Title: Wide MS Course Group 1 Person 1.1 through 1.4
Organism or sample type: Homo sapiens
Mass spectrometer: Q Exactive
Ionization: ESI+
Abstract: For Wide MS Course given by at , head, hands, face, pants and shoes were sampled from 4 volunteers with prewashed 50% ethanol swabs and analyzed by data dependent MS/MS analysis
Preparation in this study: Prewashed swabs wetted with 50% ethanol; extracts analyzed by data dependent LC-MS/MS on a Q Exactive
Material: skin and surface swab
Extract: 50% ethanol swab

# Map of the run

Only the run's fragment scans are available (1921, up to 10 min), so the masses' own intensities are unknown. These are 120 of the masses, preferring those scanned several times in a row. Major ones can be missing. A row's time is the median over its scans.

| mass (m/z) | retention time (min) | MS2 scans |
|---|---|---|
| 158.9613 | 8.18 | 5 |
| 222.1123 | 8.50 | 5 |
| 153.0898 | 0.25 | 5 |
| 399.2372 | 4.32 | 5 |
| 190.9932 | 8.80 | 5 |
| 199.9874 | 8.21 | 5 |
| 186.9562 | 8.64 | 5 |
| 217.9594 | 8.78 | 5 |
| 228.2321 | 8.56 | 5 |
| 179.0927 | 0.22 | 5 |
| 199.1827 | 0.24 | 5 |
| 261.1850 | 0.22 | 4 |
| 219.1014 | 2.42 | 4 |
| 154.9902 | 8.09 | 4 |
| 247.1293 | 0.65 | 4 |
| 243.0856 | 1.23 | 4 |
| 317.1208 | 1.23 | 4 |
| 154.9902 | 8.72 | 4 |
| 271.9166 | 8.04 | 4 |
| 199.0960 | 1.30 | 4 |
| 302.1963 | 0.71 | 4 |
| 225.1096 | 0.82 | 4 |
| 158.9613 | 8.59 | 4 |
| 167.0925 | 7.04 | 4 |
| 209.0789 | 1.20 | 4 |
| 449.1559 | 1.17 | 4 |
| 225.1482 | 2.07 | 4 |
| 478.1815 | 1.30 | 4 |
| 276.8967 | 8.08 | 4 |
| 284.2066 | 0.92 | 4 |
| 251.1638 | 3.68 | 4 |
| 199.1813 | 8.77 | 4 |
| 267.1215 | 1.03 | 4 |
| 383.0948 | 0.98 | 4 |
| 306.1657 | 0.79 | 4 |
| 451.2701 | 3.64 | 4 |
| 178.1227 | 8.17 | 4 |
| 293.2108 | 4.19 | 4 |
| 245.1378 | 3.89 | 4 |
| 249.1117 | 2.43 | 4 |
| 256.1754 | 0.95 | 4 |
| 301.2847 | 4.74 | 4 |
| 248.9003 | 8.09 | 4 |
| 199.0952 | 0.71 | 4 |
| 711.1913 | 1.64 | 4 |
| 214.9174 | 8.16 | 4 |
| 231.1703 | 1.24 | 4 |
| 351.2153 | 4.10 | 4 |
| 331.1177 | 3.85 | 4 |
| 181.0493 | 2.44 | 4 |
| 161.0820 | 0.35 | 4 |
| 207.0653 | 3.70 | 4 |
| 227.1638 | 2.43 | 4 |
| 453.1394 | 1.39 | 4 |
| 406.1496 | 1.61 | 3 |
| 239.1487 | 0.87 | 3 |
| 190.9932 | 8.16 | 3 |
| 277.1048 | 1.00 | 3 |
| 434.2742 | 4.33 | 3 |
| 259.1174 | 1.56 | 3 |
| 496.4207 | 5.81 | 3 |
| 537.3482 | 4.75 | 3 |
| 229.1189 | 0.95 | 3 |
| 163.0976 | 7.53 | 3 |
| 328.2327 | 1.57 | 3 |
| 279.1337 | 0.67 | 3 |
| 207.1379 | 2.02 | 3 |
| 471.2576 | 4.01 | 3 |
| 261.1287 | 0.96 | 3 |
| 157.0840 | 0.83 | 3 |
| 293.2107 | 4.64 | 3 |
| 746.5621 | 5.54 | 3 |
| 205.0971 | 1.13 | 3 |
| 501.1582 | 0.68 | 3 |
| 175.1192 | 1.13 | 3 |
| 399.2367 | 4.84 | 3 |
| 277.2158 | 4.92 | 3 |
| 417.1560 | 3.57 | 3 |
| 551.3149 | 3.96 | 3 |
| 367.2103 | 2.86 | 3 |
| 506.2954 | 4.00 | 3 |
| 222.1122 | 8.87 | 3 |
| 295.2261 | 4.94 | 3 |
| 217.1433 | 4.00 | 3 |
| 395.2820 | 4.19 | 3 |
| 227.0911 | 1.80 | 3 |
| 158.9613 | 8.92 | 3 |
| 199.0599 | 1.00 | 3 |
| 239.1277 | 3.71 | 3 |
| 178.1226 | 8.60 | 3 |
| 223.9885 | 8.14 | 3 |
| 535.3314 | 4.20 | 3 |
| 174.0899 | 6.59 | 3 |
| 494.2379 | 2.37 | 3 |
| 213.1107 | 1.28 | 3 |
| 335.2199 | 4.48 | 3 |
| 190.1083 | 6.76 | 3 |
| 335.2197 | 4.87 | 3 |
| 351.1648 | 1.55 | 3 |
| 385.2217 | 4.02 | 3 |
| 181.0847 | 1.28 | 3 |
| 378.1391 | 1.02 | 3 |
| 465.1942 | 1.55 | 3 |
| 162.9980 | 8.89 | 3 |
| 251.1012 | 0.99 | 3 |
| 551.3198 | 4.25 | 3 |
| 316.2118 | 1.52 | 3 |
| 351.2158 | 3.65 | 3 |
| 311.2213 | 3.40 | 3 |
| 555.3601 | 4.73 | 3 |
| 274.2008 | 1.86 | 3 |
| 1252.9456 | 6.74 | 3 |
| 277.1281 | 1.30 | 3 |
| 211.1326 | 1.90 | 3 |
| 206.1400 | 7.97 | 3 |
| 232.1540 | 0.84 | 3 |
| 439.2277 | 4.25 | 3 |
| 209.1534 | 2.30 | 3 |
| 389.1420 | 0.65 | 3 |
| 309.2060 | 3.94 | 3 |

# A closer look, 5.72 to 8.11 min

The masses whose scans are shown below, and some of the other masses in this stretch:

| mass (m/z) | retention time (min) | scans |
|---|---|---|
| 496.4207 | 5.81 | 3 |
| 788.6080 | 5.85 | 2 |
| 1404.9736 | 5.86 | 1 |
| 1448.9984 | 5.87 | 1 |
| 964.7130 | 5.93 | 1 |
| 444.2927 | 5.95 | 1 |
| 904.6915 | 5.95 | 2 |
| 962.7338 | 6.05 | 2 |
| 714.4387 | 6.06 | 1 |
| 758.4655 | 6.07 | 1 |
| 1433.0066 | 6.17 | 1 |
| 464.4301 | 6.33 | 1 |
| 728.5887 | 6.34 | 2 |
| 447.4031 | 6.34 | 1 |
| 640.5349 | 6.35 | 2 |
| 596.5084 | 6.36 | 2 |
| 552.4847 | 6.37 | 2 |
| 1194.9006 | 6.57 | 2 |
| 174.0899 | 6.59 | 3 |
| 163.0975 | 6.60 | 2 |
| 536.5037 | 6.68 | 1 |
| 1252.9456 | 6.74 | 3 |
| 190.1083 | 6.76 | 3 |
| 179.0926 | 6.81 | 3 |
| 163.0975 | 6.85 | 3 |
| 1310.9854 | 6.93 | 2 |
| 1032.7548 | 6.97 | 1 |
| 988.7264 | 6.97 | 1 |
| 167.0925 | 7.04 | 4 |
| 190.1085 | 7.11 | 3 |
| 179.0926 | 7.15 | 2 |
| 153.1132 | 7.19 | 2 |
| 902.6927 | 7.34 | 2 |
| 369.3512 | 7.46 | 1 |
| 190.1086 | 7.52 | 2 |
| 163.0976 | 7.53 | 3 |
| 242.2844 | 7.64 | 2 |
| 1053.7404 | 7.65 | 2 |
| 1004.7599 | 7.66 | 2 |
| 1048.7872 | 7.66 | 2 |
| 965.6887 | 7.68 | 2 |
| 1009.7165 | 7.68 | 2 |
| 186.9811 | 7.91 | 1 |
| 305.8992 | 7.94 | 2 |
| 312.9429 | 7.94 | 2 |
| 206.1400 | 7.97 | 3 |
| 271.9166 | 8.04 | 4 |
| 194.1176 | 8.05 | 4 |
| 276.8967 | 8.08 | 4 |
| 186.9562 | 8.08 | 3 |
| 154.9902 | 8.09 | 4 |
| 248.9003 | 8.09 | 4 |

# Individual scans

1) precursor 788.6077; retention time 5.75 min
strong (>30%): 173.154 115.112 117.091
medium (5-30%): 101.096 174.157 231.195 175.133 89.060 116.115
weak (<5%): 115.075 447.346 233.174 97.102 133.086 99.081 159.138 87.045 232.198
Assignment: C40H86NO13+; most likely C40H82O13 as [M+NH4]+. No structure assigned. Likely class: Organooxygen compounds.
Ranked candidates for C40H82O13 [M+NH4]+:
- CCCCOCC(C)OCC(C)OCC(C)OCC(C)OCC(C)OCC(C)OCC(C)OCC(C)OCC(C)OCC(C)OCC(C)OCC(C)O (0.49)
- CCCCOC(C)COC(C)COC(C)COC(C)COC(C)COC(C)COC(C)COC(C)COC(C)COC(C)COC(C)COC(C)CO (0.15)
- not listed (0.36)
Fragment ions:
- m/z 233.174 C12H25O4+
- m/z 231.195 C13H27O3+
- m/z 175.133 C9H19O3+
- m/z 173.154 C10H21O2+
- m/z 117.091 C6H13O2+
- m/z 115.112 C7H15O+
- m/z 115.075 C6H11O2+
- m/z 101.096 C6H13O+
- m/z 97.102 C7H13+
- m/z 89.060 C4H9O2+

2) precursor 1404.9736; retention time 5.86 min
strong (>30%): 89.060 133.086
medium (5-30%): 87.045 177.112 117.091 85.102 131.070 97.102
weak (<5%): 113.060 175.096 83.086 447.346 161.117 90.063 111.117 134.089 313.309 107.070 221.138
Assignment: Fragments with one fitting formula: 133.086 C6H13O3+, 131.070 C6H11O3+, 117.091 C6H13O2+, 97.102 C7H13+, 89.060 C4H9O2+, 87.045 C4H7O2+, 85.102 C6H13+. Commonly read as 133.086 (polyethylene glycol unit), 89.060 (polyethylene glycol unit), though other structures fit.

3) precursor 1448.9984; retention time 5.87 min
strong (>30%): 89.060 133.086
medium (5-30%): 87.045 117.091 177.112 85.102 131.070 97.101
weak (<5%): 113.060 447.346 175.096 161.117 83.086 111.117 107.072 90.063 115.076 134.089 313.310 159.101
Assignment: Fragments with one fitting formula: 133.086 C6H13O3+, 131.070 C6H11O3+, 117.091 C6H13O2+, 97.101 C7H13+, 89.060 C4H9O2+, 87.045 C4H7O2+, 85.102 C6H13+. Commonly read as 133.086 (polyethylene glycol unit), 89.060 (polyethylene glycol unit), though other structures fit.

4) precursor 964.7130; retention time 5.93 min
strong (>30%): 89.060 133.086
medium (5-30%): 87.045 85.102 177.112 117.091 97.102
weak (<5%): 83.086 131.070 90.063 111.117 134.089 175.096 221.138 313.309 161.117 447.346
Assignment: C48H102NO17+; most likely C48H98O17 as [M+NH4]+. No structure assigned.
Fragment ions:
- m/z 177.112 C8H17O4+
- m/z 133.086 C6H13O3+
- m/z 131.070 C6H11O3+
- m/z 117.091 C6H13O2+
- m/z 97.102 C7H13+
- m/z 89.060 C4H9O2+
- m/z 87.045 C4H7O2+
- m/z 85.102 C6H13+
- m/z 83.086 C6H11+

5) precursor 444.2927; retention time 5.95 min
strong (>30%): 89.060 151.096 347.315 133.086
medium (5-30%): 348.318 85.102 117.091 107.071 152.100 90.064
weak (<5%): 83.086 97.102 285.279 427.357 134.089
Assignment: Candidate ion formulas, none certain: C21H43NNaO7+ 0.13. Fragments with one fitting formula: 133.086 C6H13O3+, 117.091 C6H13O2+, 107.071 C4H11O3+, 89.060 C4H9O2+, 85.102 C6H13+. Commonly read as 133.086 (polyethylene glycol unit), 89.060 (polyethylene glycol unit), though other structures fit.

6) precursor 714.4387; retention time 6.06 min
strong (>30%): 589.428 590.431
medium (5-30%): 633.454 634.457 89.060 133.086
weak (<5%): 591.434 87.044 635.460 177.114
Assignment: Fragments with one fitting formula: 133.086 C6H13O3+, 89.060 C4H9O2+.

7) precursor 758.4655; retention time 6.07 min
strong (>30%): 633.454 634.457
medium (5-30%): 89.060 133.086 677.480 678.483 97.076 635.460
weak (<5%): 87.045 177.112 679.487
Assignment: Fragments with one fitting formula: 133.086 C6H13O3+, 97.076 C5H9N2+, 89.060 C4H9O2+.

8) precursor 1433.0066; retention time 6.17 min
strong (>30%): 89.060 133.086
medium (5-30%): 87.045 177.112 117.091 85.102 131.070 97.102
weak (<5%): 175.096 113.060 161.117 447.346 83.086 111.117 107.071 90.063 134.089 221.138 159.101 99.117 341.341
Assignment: Fragments with one fitting formula: 133.086 C6H13O3+, 131.070 C6H11O3+, 117.091 C6H13O2+, 97.102 C7H13+, 89.060 C4H9O2+, 87.045 C4H7O2+, 85.102 C6H13+. Commonly read as 133.086 (polyethylene glycol unit), 89.060 (polyethylene glycol unit), though other structures fit.

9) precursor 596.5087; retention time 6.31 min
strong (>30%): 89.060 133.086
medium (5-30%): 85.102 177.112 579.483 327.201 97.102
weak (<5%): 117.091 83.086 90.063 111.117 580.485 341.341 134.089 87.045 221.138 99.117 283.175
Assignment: C32H70NO8+; most likely C32H66O8 as [M+NH4]+. No structure assigned. Likely class: Organooxygen compounds.
Ranked candidates for C32H66O8 [M+NH4]+:
- CCCCCCCCCCCCCCCCCCOCCOCCOCCOCCOCCOCCOCCO (0.51)
- not listed (0.49)
Fragment ions:
- m/z 579.483 C32H67O8+ (loss of NH3)
- m/z 327.201 C14H31O8+
- m/z 117.091 C6H13O2+
- m/z 111.117 C8H15+
- m/z 97.102 C7H13+
- m/z 85.102 C6H13+
- m/z 83.086 C6H11+

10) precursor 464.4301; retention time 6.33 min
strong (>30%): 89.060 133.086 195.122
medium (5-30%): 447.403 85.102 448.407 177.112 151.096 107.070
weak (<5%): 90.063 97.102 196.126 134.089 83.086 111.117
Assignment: [M+NH4]+ of C26H54O5; a weak lead is 2-[2-[2-(2-octadecoxyethoxy)ethoxy]ethoxy]ethanol, CCCCCCCCCCCCCCCCCCOCCOCCOCCOCCO or something close to it. Likely class: Organooxygen compounds.
Fragment ions:
- m/z 447.403 C26H55O5+ (loss of NH3)
- m/z 195.122 C8H19O5+
- m/z 151.096 C6H15O4+
- m/z 107.070 C4H11O3+
- m/z 97.102 C7H13+
- m/z 85.102 C6H13+

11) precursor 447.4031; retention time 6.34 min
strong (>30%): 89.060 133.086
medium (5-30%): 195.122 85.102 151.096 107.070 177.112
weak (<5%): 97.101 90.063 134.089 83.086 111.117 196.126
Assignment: Appears at about the same time as scan 10, and together they fit one molecule, C26H54O5, as [M+NH4]+ there and [M+H]+ here. That would make the ion C26H55O5+.
Ranked candidates for C26H54O5 [M+H]+:
- 2-[2-[2-(2-octadecoxyethoxy)ethoxy]ethoxy]ethanol, CCCCCCCCCCCCCCCCCCOCCOCCOCCOCCO (0.49)
- not listed (0.51)
Fragment ions:
- m/z 195.122 C8H19O5+
- m/z 151.096 C6H15O4+
- m/z 107.070 C4H11O3+
- m/z 97.101 C7H13+
- m/z 85.102 C6H13+

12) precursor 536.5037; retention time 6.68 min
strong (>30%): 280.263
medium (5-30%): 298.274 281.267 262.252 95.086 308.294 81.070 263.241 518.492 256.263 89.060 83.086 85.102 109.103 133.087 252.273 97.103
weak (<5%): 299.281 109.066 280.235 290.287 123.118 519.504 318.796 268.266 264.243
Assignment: C34H66NO3+; most likely C34H65NO3 as [M+H]+. No structure assigned.
Fragment ions:
- m/z 518.492 C34H64NO2+ (loss of H2O)
- m/z 308.294 C20H38NO+
- m/z 298.274 C18H36NO2+
- m/z 280.263 C18H34NO+
- m/z 262.252 C18H32N+
- m/z 256.263 C16H34NO+
- m/z 95.086 C7H11+
- m/z 85.102 C6H13+
- m/z 83.086 C6H11+
- m/z 81.070 C6H9+

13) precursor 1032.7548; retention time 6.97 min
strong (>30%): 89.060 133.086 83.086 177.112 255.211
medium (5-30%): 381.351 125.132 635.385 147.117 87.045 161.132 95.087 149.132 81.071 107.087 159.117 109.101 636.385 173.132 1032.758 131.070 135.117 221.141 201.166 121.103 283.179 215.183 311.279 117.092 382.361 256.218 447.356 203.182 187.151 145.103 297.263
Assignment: Fragments with one fitting formula: 173.132 C13H17+, 161.132 C12H17+, 159.117 C12H15+, 149.132 C11H17+, 147.117 C11H15+, 135.117 C10H15+, 133.086 C6H13O3+, 131.070 C6H11O3+, 125.132 C9H17+, 109.101 C8H13+, 89.060 C4H9O2+, 83.086 C6H11+. Commonly read as 133.086 (polyethylene glycol unit), 89.060 (polyethylene glycol unit), though other structures fit.

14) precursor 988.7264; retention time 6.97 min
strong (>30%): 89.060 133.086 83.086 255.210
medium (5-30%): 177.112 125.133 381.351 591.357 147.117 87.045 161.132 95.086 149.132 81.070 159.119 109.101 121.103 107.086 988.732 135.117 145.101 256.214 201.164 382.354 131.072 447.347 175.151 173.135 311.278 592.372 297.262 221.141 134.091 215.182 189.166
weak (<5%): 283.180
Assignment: Fragments with one fitting formula: 161.132 C12H17+, 149.132 C11H17+, 147.117 C11H15+, 145.101 C11H13+, 135.117 C10H15+, 133.086 C6H13O3+, 125.133 C9H17+, 109.101 C8H13+, 107.086 C8H11+, 95.086 C7H11+, 89.060 C4H9O2+, 87.045 C4H7O2+, 83.086 C6H11+, 81.070 C6H9+. Commonly read as 133.086 (polyethylene glycol unit), 89.060 (polyethylene glycol unit), though other structures fit.

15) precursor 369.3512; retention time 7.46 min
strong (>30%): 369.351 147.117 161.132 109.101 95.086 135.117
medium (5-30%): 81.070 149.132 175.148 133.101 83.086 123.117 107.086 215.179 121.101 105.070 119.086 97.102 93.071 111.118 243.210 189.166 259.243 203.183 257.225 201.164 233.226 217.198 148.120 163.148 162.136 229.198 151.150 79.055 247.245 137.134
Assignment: Ion formula C27H45+; adduct and structure open. Likely class: Steroids and steroid derivatives.
Fragment ions:
- m/z 369.351 precursor
- m/z 259.243 C19H31+ (loss of C8H14)
- m/z 243.210 C18H27+ (loss of C9H18)
- m/z 233.226 C17H29+ (loss of C10H16)
- m/z 215.179 C16H23+ (loss of C11H22)
- m/z 201.164 C15H21+ (loss of C12H24)
- m/z 175.148 C13H19+ (loss of C14H26)
- m/z 163.148 C12H19+
- m/z 161.132 C12H17+
- m/z 149.132 C11H17+
- m/z 147.117 C11H15+
- m/z 135.117 C10H15+
- m/z 133.101 C10H13+
- m/z 123.117 C9H15+
- m/z 121.101 C9H13+
- m/z 119.086 C9H11+
- m/z 109.101 C8H13+
- m/z 107.086 C8H11+
- m/z 105.070 C8H9+
- m/z 97.102 C7H13+
- m/z 95.086 C7H11+
- m/z 83.086 C6H11+
- m/z 81.070 C6H9+

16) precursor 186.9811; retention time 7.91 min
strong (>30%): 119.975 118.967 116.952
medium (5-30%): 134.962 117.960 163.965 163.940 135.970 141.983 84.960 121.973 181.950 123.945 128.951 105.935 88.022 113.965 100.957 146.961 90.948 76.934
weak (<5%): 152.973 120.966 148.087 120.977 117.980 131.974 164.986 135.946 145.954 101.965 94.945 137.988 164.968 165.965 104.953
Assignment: Likely inorganic or metal-containing ion.

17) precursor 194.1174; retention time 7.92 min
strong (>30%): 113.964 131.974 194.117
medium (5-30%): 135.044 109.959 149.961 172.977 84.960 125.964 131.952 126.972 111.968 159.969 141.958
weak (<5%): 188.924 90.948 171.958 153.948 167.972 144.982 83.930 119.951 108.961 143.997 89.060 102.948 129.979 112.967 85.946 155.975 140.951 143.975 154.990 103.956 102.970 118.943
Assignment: Tentative composition C11H16NO2+. Some main peaks are unassigned, so the spectrum may be mixed.

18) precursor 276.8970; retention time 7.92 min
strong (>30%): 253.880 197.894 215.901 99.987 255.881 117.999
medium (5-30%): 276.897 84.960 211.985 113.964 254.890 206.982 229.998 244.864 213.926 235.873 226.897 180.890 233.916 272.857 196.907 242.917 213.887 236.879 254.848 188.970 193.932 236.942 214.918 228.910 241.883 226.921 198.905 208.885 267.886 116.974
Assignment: Likely inorganic or metal-containing ion. This scan alone may not settle the call.

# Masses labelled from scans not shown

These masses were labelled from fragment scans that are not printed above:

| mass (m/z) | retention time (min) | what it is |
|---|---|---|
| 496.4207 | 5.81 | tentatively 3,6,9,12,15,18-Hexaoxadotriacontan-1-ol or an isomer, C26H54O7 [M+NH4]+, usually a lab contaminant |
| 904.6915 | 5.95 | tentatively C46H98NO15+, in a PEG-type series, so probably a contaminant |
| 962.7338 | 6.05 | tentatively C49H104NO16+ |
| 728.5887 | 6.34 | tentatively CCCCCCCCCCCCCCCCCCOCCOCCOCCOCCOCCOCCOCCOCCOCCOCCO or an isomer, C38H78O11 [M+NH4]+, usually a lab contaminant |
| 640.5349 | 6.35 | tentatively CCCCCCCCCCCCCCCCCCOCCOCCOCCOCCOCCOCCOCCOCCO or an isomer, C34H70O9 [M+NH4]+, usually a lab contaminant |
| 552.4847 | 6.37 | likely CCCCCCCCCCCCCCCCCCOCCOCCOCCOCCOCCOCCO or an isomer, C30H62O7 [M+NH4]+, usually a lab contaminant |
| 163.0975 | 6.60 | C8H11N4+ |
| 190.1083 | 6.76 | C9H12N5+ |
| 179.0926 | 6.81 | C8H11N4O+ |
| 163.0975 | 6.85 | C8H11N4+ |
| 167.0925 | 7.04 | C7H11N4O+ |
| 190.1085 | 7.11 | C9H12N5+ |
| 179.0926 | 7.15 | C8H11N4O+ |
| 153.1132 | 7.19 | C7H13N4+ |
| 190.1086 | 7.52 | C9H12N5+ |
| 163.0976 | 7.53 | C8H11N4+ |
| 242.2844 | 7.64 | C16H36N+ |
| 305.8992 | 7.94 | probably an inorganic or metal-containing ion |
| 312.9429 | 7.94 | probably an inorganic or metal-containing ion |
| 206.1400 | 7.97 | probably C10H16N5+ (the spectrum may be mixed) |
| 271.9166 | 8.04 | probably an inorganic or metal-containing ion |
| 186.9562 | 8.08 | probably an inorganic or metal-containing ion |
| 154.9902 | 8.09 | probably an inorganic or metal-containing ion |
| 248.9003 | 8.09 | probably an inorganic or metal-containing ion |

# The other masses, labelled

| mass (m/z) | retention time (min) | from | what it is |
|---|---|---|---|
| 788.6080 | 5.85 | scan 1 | probably C40H82O13 [M+NH4]+, in a PEG-type series, so probably a contaminant |
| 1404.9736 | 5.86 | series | likely a PEG-type polymer or detergent, in a series 44.026 Da apart in neutral mass |
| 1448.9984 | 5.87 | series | likely a PEG-type polymer or detergent, in a series 44.026 Da apart in neutral mass |
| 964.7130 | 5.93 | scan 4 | probably C48H98O17 [M+NH4]+, in a PEG-type series, so probably a contaminant |
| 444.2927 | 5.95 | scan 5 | not assigned |
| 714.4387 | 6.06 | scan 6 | not assigned |
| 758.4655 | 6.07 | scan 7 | not assigned |
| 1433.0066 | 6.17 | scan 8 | not assigned |
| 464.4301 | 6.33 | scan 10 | tentatively 2-[2-[2-(2-octadecoxyethoxy)ethoxy]ethoxy]ethanol or an isomer, C26H54O5 [M+NH4]+, usually a lab contaminant |
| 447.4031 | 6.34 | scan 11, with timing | probably [M+H]+ of the molecule that gives 464.4301 (C26H54O5), usually a lab contaminant |
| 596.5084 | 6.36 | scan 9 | probably C32H66O8 [M+NH4]+, in a PEG-type series, so probably a contaminant |
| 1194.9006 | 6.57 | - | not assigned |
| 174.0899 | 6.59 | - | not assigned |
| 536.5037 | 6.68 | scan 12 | probably C34H65NO3 [M+H]+ |
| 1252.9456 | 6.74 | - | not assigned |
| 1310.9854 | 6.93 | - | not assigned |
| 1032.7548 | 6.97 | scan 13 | not assigned |
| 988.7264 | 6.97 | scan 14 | not assigned |
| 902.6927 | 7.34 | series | likely a PEG-type polymer or detergent, in a series 44.026 Da apart in neutral mass |
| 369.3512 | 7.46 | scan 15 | C27H45+ |
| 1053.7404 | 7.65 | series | likely a PEG-type polymer or detergent, in a series 44.026 Da apart in neutral mass |
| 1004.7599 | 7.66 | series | likely a PEG-type polymer or detergent, in a series 44.026 Da apart in neutral mass |
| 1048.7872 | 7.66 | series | likely a PEG-type polymer or detergent, in a series 44.026 Da apart in neutral mass |
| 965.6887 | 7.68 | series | likely a PEG-type polymer or detergent, in a series 44.026 Da apart in neutral mass |
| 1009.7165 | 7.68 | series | likely a PEG-type polymer or detergent, in a series 44.026 Da apart in neutral mass |
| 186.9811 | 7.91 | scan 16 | probably an inorganic or metal-containing ion |
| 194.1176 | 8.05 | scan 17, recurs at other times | tentatively C11H16NO2+ (the spectrum may be mixed) (perhaps background, or a peak's tail) |
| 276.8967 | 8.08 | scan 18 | probably an inorganic or metal-containing ion |

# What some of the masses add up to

- At 6.33 min, 2 masses probably come from one molecule, tentatively 2-[2-[2-(2-octadecoxyethoxy)ethoxy]ethoxy]ethanol or an isomer (C26H54O5), usually a lab contaminant: 464.4301 [M+NH4]+ and 447.4031 [M+H]+.